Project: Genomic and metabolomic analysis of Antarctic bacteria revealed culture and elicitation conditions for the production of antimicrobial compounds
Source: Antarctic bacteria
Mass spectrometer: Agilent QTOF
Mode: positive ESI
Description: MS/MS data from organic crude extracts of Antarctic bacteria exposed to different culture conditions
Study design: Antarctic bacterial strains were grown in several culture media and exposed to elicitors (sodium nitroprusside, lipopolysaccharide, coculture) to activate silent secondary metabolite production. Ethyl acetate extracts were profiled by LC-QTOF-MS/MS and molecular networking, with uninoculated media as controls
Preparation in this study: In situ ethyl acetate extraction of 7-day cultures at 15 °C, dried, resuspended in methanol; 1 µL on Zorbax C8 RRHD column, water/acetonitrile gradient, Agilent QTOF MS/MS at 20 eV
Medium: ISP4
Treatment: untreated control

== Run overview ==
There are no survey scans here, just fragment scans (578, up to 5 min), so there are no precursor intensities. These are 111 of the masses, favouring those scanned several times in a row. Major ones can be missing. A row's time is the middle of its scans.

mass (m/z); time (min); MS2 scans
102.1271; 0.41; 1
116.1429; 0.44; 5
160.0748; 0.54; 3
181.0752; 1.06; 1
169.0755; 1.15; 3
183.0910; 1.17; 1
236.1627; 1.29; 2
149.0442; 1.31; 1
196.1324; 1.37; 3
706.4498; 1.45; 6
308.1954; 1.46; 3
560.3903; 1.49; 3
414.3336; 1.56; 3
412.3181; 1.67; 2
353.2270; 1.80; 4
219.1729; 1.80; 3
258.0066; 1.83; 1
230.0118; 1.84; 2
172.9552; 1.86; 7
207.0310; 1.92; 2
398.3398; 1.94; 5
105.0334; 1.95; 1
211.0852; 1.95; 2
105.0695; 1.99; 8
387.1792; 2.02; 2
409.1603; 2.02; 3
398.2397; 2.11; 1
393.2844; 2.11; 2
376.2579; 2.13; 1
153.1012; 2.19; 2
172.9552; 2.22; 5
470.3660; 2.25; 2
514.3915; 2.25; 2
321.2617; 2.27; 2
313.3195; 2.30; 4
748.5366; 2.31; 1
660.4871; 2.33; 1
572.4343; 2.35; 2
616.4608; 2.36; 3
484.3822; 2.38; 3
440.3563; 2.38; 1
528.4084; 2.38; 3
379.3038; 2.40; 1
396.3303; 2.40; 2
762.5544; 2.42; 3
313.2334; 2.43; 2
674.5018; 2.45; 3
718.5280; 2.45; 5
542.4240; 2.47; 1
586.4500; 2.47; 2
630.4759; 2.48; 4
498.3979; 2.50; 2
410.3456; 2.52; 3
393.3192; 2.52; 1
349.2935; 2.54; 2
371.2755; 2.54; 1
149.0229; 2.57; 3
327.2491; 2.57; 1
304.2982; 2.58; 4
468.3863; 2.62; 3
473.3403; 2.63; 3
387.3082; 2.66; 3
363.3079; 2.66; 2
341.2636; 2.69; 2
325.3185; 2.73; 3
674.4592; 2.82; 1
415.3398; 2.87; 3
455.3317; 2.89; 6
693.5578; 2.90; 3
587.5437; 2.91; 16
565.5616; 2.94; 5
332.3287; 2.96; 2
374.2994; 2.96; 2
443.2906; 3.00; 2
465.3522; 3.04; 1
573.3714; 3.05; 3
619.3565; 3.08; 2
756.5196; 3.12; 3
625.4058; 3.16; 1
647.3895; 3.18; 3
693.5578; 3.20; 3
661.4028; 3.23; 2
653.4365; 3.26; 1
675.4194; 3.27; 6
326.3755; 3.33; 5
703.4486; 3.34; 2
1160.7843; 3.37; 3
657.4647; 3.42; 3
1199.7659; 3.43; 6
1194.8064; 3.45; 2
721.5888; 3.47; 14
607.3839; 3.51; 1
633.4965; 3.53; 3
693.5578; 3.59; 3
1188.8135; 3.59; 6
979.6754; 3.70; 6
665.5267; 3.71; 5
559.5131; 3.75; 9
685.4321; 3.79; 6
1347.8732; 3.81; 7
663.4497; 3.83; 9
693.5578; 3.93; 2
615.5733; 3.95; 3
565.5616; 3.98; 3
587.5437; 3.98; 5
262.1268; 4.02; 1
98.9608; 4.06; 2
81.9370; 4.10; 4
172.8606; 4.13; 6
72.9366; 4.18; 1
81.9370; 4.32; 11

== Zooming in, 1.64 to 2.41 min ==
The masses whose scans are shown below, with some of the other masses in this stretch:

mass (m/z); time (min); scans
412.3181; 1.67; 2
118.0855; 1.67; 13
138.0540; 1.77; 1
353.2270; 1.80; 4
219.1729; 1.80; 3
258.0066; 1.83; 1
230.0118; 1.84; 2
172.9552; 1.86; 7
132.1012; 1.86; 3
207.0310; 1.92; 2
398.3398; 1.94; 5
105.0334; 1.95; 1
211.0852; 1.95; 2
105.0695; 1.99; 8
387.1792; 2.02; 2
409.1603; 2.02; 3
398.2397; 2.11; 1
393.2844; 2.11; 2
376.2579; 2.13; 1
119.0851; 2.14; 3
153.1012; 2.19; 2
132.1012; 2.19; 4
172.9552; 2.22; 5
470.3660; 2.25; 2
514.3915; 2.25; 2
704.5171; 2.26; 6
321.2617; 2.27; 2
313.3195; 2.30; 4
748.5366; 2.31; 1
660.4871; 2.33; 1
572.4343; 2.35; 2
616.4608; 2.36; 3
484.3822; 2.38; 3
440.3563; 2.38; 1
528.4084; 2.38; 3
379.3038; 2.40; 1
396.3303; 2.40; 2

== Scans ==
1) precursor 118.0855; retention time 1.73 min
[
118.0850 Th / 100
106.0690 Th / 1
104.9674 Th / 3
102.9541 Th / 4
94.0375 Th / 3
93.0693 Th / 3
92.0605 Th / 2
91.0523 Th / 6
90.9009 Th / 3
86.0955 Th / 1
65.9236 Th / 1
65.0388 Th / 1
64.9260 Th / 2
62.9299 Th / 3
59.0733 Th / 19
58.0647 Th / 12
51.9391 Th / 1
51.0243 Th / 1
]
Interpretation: Ion formula C5H12NO2+; adduct and structure open.
Peaks: m/z 51.0243 C4H3+ | m/z 58.0647 C3H8N+ (C2H4O2 lost) | m/z 65.0388 C5H5+ (2 H2O + NH3 lost) | m/z 118.0850 precursor

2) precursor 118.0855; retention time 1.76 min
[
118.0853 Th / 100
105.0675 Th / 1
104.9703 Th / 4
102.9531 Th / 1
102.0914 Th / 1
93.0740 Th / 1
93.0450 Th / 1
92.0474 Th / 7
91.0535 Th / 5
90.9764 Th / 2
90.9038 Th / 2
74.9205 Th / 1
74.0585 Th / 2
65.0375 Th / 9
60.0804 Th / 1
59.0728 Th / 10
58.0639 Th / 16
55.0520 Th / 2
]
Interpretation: Ion formula C5H12NO2+; adduct and structure open.
Peaks: m/z 58.0639 C3H8N+ (C2H4O2 lost) | m/z 60.0804 C3H10N+ (C2H2O2 lost) | m/z 65.0375 C5H5+ (2 H2O + NH3 lost) | m/z 74.0585 C3H8NO+ (C2H4O lost) | m/z 118.0853 precursor

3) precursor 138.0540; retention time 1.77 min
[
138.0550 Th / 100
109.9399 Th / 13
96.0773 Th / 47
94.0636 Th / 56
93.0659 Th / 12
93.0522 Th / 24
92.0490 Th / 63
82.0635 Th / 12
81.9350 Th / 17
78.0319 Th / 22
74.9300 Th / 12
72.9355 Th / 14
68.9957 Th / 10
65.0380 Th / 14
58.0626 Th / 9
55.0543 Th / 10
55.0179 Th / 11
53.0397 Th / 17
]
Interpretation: Ion formula C7H8NO2+; adduct and structure open.

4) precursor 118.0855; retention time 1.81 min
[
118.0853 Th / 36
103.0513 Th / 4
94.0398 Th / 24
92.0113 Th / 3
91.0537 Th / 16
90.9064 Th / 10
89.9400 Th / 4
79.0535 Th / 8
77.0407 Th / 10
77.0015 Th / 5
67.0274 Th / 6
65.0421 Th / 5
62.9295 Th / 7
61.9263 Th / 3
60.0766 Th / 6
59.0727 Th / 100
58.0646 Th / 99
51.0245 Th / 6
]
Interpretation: Ion formula C5H12NO2+; adduct and structure open. Likely class: Carboxylic acids and derivatives.
Peaks: m/z 58.0646 C3H8N+ (C2H4O2 lost) | m/z 118.0853 precursor

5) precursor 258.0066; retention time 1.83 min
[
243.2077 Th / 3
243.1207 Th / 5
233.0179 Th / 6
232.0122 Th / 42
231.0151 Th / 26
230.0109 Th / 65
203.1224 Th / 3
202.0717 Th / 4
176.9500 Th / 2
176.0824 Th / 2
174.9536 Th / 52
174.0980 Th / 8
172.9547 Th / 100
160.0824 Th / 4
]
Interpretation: Best ion formula, uncertain: C11H10Cl2NO2+.
Peaks: m/z 172.9547 C7H3Cl2O+ (C4H7NO lost) | m/z 230.0109 C10H10Cl2NO+ (CO lost)
Possible structures for C11H11Cl2NO3 [M+H-H2O]+ (probability): 2-[(3,5-dichlorobenzoyl)amino]-2-methylpropanoic acid, CC(C)(NC(=O)c1cc(Cl)cc(Cl)c1)C(=O)O, p=0.08 | 2-[(2,5-dichlorobenzoyl)amino]-2-methylpropanoic acid, CC(C)(NC(=O)c1cc(Cl)ccc1Cl)C(=O)O, p=0.05 | 2-[(2,3-dichlorobenzoyl)amino]-2-methylpropanoic acid, CC(C)(NC(=O)c1cccc(Cl)c1Cl)C(=O)O, p=0.04 | 2-[(2,6-dichlorobenzoyl)amino]-2-methylpropanoic acid, CC(C)(NC(=O)c1c(Cl)cccc1Cl)C(=O)O, p=0.04 | other, p=0.79

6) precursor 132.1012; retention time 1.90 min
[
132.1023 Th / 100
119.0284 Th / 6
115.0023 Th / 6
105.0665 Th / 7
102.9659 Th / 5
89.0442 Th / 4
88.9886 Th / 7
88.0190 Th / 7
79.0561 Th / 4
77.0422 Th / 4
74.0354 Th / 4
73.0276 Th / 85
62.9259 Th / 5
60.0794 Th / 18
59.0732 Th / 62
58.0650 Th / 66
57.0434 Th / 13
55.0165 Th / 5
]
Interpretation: Ion formula C6H14NO2+; adduct and structure open. Likely class: Organonitrogen compounds.
Peaks: m/z 55.0165 C3H3O+ | m/z 58.0650 C3H8N+ (C3H6O2 lost) | m/z 73.0276 C3H5O2+ (C3H9N lost) | m/z 132.1023 precursor
Possible structures for C6H13NO2 [M+H]+ (probability): Beta-alanine betaine, C[N+](C)(C)CCC(=O)[O-], p=0.43 | other, p=0.57

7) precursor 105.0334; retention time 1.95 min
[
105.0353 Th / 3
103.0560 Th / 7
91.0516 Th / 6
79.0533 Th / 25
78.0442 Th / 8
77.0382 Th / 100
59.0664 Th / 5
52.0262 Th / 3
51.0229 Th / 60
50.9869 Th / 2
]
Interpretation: Best ion formula, uncertain: C7H5O+. A better scan would help confirm this.
Peaks: m/z 51.0229 C4H3+ (C3H2O lost) | m/z 77.0382 C6H5+ (CO lost)

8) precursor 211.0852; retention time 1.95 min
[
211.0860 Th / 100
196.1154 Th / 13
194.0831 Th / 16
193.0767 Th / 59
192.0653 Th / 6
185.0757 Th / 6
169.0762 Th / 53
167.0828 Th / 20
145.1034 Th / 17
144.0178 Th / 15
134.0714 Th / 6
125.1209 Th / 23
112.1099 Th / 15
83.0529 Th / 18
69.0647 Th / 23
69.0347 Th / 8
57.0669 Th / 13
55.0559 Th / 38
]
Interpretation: C13H11N2O+; most likely C13H10N2O as [M+H]+. No structure assigned.

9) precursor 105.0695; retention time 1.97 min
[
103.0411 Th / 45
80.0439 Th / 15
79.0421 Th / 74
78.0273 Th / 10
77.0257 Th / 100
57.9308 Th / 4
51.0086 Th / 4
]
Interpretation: Best ion formula, uncertain: C8H9+. A better scan would help confirm this.

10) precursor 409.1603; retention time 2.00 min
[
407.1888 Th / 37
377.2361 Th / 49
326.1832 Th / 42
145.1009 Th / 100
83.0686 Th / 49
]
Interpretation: Best ion formula, uncertain: C22H26NaO6+. A better scan would help confirm this.
Peaks: m/z 145.1009 C11H13+

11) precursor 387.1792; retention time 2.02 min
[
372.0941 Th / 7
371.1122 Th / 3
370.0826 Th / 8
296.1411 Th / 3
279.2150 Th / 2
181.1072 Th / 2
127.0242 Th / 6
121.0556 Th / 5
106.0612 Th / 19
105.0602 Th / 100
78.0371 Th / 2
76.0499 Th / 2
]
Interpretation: Best ion formula, uncertain: C22H27O6+. A better scan would help confirm this. Much of the strong signal is not assigned to this ion.

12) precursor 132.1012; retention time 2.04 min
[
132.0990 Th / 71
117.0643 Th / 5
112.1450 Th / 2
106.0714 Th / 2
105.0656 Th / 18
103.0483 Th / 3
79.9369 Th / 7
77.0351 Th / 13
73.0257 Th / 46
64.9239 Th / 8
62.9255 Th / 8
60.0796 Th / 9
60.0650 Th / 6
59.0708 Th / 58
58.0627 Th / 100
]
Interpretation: Fragments with one fitting formula: 60.0796 C3H10N+. No confident formula. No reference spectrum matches.

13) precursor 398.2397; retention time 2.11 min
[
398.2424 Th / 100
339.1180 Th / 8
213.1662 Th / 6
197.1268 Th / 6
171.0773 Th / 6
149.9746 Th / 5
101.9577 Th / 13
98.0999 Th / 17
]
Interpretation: Best ion formula, uncertain: C21H33N3NaO3+. Another ion of the same compound would help confirm this.

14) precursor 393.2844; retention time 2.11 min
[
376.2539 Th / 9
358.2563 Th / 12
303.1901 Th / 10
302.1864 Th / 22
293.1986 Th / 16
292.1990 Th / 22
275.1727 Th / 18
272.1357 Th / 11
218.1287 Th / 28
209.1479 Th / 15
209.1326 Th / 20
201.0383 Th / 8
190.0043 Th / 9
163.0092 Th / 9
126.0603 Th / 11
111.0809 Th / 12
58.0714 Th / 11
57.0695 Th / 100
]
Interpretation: Best ion formula, uncertain: C21H37N4O3+. Another ion of the same compound would help confirm this.
Peaks: m/z 57.0695 C4H9+ | m/z 111.0809 C7H11O+ | m/z 209.1326 C16H17+ | m/z 218.1287 C12H16N3O+ | m/z 275.1727 C16H23N2O2+ | m/z 292.1990 C16H26N3O2+

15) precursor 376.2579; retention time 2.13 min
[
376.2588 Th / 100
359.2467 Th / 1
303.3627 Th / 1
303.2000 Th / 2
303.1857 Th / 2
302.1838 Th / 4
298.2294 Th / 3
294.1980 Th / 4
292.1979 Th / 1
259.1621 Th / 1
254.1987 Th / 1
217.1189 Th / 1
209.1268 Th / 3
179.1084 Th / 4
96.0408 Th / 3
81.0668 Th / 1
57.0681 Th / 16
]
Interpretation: Tentatively CC(C)(C)C(=O)Nc1cc(NC(=O)C(C)(C)C)cc(NC(=O)C(C)(C)C)c1 (C21H33N3O3, [M+H]+). A better scan would help confirm this.
Peaks: m/z 57.0681 C4H9+ | m/z 209.1268 C11H17N2O2+ | m/z 294.1980 C19H24N3+ | m/z 298.2294 C19H28N3+ (C2H6O3 lost) | m/z 302.1838 C17H24N3O2+ (C4H10O lost) | m/z 376.2588 precursor
Possible structures for C21H33N3O3 [M+H]+ (probability): CC(C)(C)C(=O)Nc1cc(NC(=O)C(C)(C)C)cc(NC(=O)C(C)(C)C)c1, p=0.60 | other, p=0.40

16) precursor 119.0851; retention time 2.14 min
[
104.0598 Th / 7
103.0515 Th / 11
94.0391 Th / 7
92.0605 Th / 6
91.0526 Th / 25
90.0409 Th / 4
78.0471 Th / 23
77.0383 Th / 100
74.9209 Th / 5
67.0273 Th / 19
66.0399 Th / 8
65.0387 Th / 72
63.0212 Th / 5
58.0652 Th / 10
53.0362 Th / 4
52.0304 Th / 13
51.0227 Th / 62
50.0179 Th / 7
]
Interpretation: Ion formula C9H11+; adduct and structure open.
Peaks: m/z 51.0227 C4H3+ (C5H8 lost) | m/z 63.0212 C5H3+ (C4H8 lost) | m/z 65.0387 C5H5+ (C4H6 lost) | m/z 77.0383 C6H5+ (C3H6 lost) | m/z 91.0526 C7H7+ (C2H4 lost)

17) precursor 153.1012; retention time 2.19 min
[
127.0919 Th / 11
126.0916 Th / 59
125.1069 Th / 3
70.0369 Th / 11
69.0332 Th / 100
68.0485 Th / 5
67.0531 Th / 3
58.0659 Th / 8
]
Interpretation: Ion formula C8H13N2O+; adduct and structure open.
Peaks: m/z 58.0659 C3H8N+ (C5H5NO lost) | m/z 68.0485 C4H6N+ (C4H7NO lost) | m/z 69.0332 C4H5O+ (C4H8N2 lost) | m/z 126.0916 C7H12NO+ (HCN lost)

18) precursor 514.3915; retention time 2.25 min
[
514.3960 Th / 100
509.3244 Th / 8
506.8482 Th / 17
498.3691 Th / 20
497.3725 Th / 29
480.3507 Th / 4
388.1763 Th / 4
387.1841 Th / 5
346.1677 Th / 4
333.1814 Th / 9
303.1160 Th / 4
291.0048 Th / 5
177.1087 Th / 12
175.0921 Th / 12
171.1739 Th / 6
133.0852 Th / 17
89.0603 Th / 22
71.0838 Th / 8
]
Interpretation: Best ion formula, uncertain: C25H56NO9+. A better scan would help confirm this.

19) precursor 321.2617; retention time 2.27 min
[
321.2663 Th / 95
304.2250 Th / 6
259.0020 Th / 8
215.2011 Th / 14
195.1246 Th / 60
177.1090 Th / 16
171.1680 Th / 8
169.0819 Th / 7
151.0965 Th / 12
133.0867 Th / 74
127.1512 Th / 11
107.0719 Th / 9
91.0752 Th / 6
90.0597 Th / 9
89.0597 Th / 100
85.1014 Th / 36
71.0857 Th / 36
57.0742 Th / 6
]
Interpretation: Fragments with one fitting formula: 91.0752 C4H11O2+, 89.0597 C4H9O2+, 85.1014 C6H13+, 71.0857 C5H11+. Often a marker: 89.0597 (polyethylene glycol unit); isomers are possible. No confident formula. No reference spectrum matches.

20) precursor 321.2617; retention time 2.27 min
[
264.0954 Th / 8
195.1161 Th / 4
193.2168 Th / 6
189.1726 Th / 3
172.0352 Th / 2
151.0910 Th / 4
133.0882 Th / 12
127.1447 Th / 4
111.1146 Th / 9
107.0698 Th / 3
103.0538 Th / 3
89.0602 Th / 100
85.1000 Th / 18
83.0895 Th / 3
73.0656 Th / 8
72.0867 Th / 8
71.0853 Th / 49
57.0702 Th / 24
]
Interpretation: C17H37O5+; most likely C17H36O5 as [M+H]+. No structure assigned.
Peaks: m/z 57.0702 C4H9+ | m/z 71.0853 C5H11+ | m/z 73.0656 C4H9O+ | m/z 85.1000 C6H13+

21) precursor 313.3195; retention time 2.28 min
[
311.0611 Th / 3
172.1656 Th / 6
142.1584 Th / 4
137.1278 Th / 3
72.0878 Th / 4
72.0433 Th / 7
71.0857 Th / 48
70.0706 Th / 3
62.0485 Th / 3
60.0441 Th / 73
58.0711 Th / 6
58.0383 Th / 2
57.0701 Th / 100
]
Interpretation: C19H41N2O+; most likely C19H40N2O as [M+H]+. No structure assigned.
Peaks: m/z 57.0701 C4H9+ | m/z 60.0441 C2H6NO+ | m/z 71.0857 C5H11+ | m/z 72.0433 C3H6NO+ | m/z 142.1584 C9H20N+

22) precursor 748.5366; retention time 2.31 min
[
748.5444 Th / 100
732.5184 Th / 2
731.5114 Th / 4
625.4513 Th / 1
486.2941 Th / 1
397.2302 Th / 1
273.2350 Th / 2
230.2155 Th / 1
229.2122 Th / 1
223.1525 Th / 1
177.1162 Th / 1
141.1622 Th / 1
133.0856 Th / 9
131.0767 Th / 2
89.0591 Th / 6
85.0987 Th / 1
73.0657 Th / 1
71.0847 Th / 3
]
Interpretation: C36H78NO14+; most likely C36H74O14 as [M+NH4]+. No structure assigned. Likely class: Organooxygen compounds.
Peaks: m/z 71.0847 C5H11+ | m/z 73.0657 C4H9O+ | m/z 89.0591 C4H9O2+ | m/z 133.0856 C6H13O3+ | m/z 141.1622 C10H21+ | m/z 223.1525 C10H23O5+ | m/z 731.5114 C36H75O14+ (NH3 lost) | m/z 748.5444 precursor
Possible structures for C36H74O14 [M+NH4]+ (probability): CCCCCCCCCCOCCOCCOCCOCCOCCOCCOCCOCCOCCOCCOCCOCCOCCO, p=0.46 | other, p=0.54

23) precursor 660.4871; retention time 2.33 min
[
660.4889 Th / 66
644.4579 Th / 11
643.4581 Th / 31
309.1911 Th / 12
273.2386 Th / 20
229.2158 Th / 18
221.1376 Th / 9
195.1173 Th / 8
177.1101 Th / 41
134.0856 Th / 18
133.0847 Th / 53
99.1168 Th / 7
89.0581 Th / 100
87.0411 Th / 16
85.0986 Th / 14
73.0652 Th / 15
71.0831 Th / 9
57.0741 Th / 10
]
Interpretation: Tentatively CCCCCCCCCCOCCOCCOCCOCCOCCOCCOCCOCCOCCOCCOCCO or a related isomer (C32H66O12, [M+NH4]+). Likely class: Organooxygen compounds.
Peaks: m/z 73.0652 C4H9O+ | m/z 89.0581 C4H9O2+ | m/z 99.1168 C7H15+ | m/z 133.0847 C6H13O3+ | m/z 177.1101 C8H17O4+ | m/z 195.1173 C15H15+ | m/z 221.1376 C10H21O5+ | m/z 229.2158 C14H29O2+ | m/z 309.1911 C14H29O7+ | m/z 643.4581 C32H67O12+ (NH3 lost) | m/z 644.4579 C31H66NO12+ (CH4 lost) | m/z 660.4889 precursor
Possible structures for C32H66O12 [M+NH4]+ (probability): CCCCCCCCCCOCCOCCOCCOCCOCCOCCOCCOCCOCCOCCOCCO, p=0.44 | other, p=0.56

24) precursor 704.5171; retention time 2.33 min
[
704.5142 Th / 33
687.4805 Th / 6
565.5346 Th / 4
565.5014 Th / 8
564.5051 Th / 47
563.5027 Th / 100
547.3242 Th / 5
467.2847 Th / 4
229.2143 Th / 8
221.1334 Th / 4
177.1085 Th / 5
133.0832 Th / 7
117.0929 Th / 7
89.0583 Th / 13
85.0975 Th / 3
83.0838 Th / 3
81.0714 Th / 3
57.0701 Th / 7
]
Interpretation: Lipid: PE 33:1 (C38H74NO8P, [M+H]+). Only the total of carbons and double bonds is known.
Peaks: m/z 57.0701 C4H9+ | m/z 221.1334 C17H17+ | m/z 229.2143 C14H29O2+ | m/z 563.5027 C36H67O4+ | m/z 704.5142 precursor

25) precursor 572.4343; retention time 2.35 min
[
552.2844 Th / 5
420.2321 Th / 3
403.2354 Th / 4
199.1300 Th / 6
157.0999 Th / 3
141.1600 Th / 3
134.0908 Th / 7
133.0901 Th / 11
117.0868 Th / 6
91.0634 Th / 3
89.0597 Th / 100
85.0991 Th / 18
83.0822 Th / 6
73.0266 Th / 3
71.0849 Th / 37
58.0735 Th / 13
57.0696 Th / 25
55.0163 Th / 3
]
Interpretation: C28H62NO10+; most likely C28H58O10 as [M+NH4]+. No structure assigned. A better scan would help confirm this.
Peaks: m/z 57.0696 C4H9+ | m/z 71.0849 C5H11+ | m/z 89.0597 C4H9O2+
Possible structures for C28H58O10 [M+NH4]+ (probability): CCCCCCCCCCOCCOCCOCCOCCOCCOCCOCCOCCOCCO, p=0.39 | CC(C)CCCCCCCOCCOCCOCCOCCOCCOCCOCCOCCOCCO, p=0.03 | other, p=0.58

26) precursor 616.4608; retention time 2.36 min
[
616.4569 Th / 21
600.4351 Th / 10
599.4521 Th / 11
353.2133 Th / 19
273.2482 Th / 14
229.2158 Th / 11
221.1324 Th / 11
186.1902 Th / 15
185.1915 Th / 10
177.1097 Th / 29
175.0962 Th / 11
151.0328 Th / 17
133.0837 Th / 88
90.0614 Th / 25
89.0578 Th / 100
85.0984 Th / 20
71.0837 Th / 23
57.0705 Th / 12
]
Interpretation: C30H66NO11+; most likely C30H62O11 as [M+NH4]+. No structure assigned.

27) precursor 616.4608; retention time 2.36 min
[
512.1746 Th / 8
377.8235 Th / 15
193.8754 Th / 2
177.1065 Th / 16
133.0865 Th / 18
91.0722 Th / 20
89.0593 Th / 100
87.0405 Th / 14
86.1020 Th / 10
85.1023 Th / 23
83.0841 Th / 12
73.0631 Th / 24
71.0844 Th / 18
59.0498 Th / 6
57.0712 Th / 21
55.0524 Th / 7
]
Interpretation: C30H66NO11+; most likely C30H62O11 as [M+NH4]+. No structure assigned.
Peaks: m/z 55.0524 C4H7+ | m/z 57.0712 C4H9+ | m/z 59.0498 C3H7O+ | m/z 71.0844 C5H11+ | m/z 73.0631 C4H9O+ | m/z 83.0841 C6H11+ | m/z 85.1023 C6H13+ | m/z 89.0593 C4H9O2+ | m/z 133.0865 C6H13O3+
Possible structures for C30H62O11 [M+NH4]+ (probability): CCCCCCCCCCOCCOCCOCCOCCOCCOCCOCCOCCOCCOCCO, p=0.46 | other, p=0.54

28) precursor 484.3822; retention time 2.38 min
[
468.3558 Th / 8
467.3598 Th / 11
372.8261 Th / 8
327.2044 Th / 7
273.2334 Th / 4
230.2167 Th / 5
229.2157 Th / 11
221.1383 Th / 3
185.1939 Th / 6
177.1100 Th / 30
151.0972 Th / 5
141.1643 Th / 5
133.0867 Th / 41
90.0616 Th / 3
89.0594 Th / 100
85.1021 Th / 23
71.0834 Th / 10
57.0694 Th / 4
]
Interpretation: Tentatively CCCCCCCCCCOCCOCCOCCOCCOCCOCCOCCO or a related isomer (C24H50O8, [M+NH4]+). Likely class: Organooxygen compounds.
Peaks: m/z 85.1021 C6H13+ | m/z 89.0594 C4H9O2+ | m/z 133.0867 C6H13O3+ | m/z 141.1643 C10H21+ | m/z 151.0972 C6H15O4+ | m/z 177.1100 C8H17O4+ | m/z 229.2157 C14H29O2+ | m/z 467.3598 C24H51O8+ (NH3 lost) | m/z 468.3558 C23H50NO8+ (CH4 lost)

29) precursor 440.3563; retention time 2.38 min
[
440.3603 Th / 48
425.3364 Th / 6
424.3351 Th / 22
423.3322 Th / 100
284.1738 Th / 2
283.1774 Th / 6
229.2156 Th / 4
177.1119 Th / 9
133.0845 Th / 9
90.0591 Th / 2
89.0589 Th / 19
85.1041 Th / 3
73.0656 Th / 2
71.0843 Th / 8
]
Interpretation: Tentatively CCCCCCCCCCOCCOCCOCCOCCOCCOCCO or a related isomer (C22H46O7, [M+NH4]+). Likely class: Organooxygen compounds.
Peaks: m/z 71.0843 C5H11+ | m/z 89.0589 C4H9O2+ | m/z 133.0845 C6H13O3+ | m/z 177.1119 C8H17O4+ | m/z 423.3322 C22H47O7+ (NH3 lost) | m/z 440.3603 precursor

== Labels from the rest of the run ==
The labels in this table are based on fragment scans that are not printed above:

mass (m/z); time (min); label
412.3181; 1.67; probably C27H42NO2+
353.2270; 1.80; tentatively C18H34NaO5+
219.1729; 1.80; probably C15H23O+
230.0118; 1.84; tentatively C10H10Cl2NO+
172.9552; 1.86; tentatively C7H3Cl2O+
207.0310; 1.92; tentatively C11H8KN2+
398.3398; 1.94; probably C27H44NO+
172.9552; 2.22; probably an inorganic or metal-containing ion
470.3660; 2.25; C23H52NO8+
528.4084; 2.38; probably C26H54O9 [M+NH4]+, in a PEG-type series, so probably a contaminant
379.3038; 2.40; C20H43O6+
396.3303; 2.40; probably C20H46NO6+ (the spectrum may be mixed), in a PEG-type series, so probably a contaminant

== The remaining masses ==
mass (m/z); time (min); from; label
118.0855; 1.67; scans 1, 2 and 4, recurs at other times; C5H12NO2+ (perhaps background, or a peak's tail)
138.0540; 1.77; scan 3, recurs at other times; probably C7H8NO2+ (perhaps background, or a peak's tail)
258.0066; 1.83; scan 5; tentatively C11H10Cl2NO2+
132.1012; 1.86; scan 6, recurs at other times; C6H14NO2+ (perhaps background, or a peak's tail)
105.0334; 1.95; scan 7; tentatively C7H5O+
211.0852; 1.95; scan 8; probably C13H10N2O [M+H]+
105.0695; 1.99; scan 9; tentatively C8H9+
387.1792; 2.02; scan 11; tentatively C22H27O6+ (the spectrum may be mixed)
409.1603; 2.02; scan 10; tentatively C22H26NaO6+
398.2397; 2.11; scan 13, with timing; probably [M+Na]+ of the molecule that gives 376.2579 (C21H33N3O3), usually a lab contaminant
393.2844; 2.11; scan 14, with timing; probably [M+NH4]+ of the molecule that gives 376.2579 (C21H33N3O3), usually a lab contaminant
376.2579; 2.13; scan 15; tentatively CC(C)(C)C(=O)Nc1cc(NC(=O)C(C)(C)C)cc(NC(=O)C(C)(C)C)c1, C21H33N3O3 [M+H]+, usually a lab contaminant
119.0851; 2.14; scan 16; C9H11+
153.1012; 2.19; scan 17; C8H13N2O+
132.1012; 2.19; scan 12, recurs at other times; unassigned (perhaps background, or a peak's tail)
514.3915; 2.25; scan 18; tentatively C25H56NO9+
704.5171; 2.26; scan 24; PE 33:1, C38H74NO8P [M+H]+
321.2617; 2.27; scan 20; probably C17H36O5 [M+H]+
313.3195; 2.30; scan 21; probably C19H40N2O [M+H]+
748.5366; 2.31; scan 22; probably C36H74O14 [M+NH4]+
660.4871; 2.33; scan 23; tentatively CCCCCCCCCCOCCOCCOCCOCCOCCOCCOCCOCCOCCOCCOCCO or an isomer, C32H66O12 [M+NH4]+, usually a lab contaminant
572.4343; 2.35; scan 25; probably C28H58O10 [M+NH4]+, in a PEG-type series, so probably a contaminant
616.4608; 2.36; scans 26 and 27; probably C30H62O11 [M+NH4]+, in a PEG-type series, so probably a contaminant
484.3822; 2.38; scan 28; tentatively CCCCCCCCCCOCCOCCOCCOCCOCCOCCOCCO or an isomer, C24H50O8 [M+NH4]+, usually a lab contaminant
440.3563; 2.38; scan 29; tentatively CCCCCCCCCCOCCOCCOCCOCCOCCOCCO or an isomer, C22H46O7 [M+NH4]+, usually a lab contaminant

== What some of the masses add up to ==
- At 2.13 min, 3 masses probably come from one molecule, tentatively CC(C)(C)C(=O)Nc1cc(NC(=O)C(C)(C)C)cc(NC(=O)C(C)(C)C)c1 (C21H33N3O3), usually a lab contaminant: 376.2579 [M+H]+, 398.2397 [M+Na]+ and 393.2844 [M+NH4]+.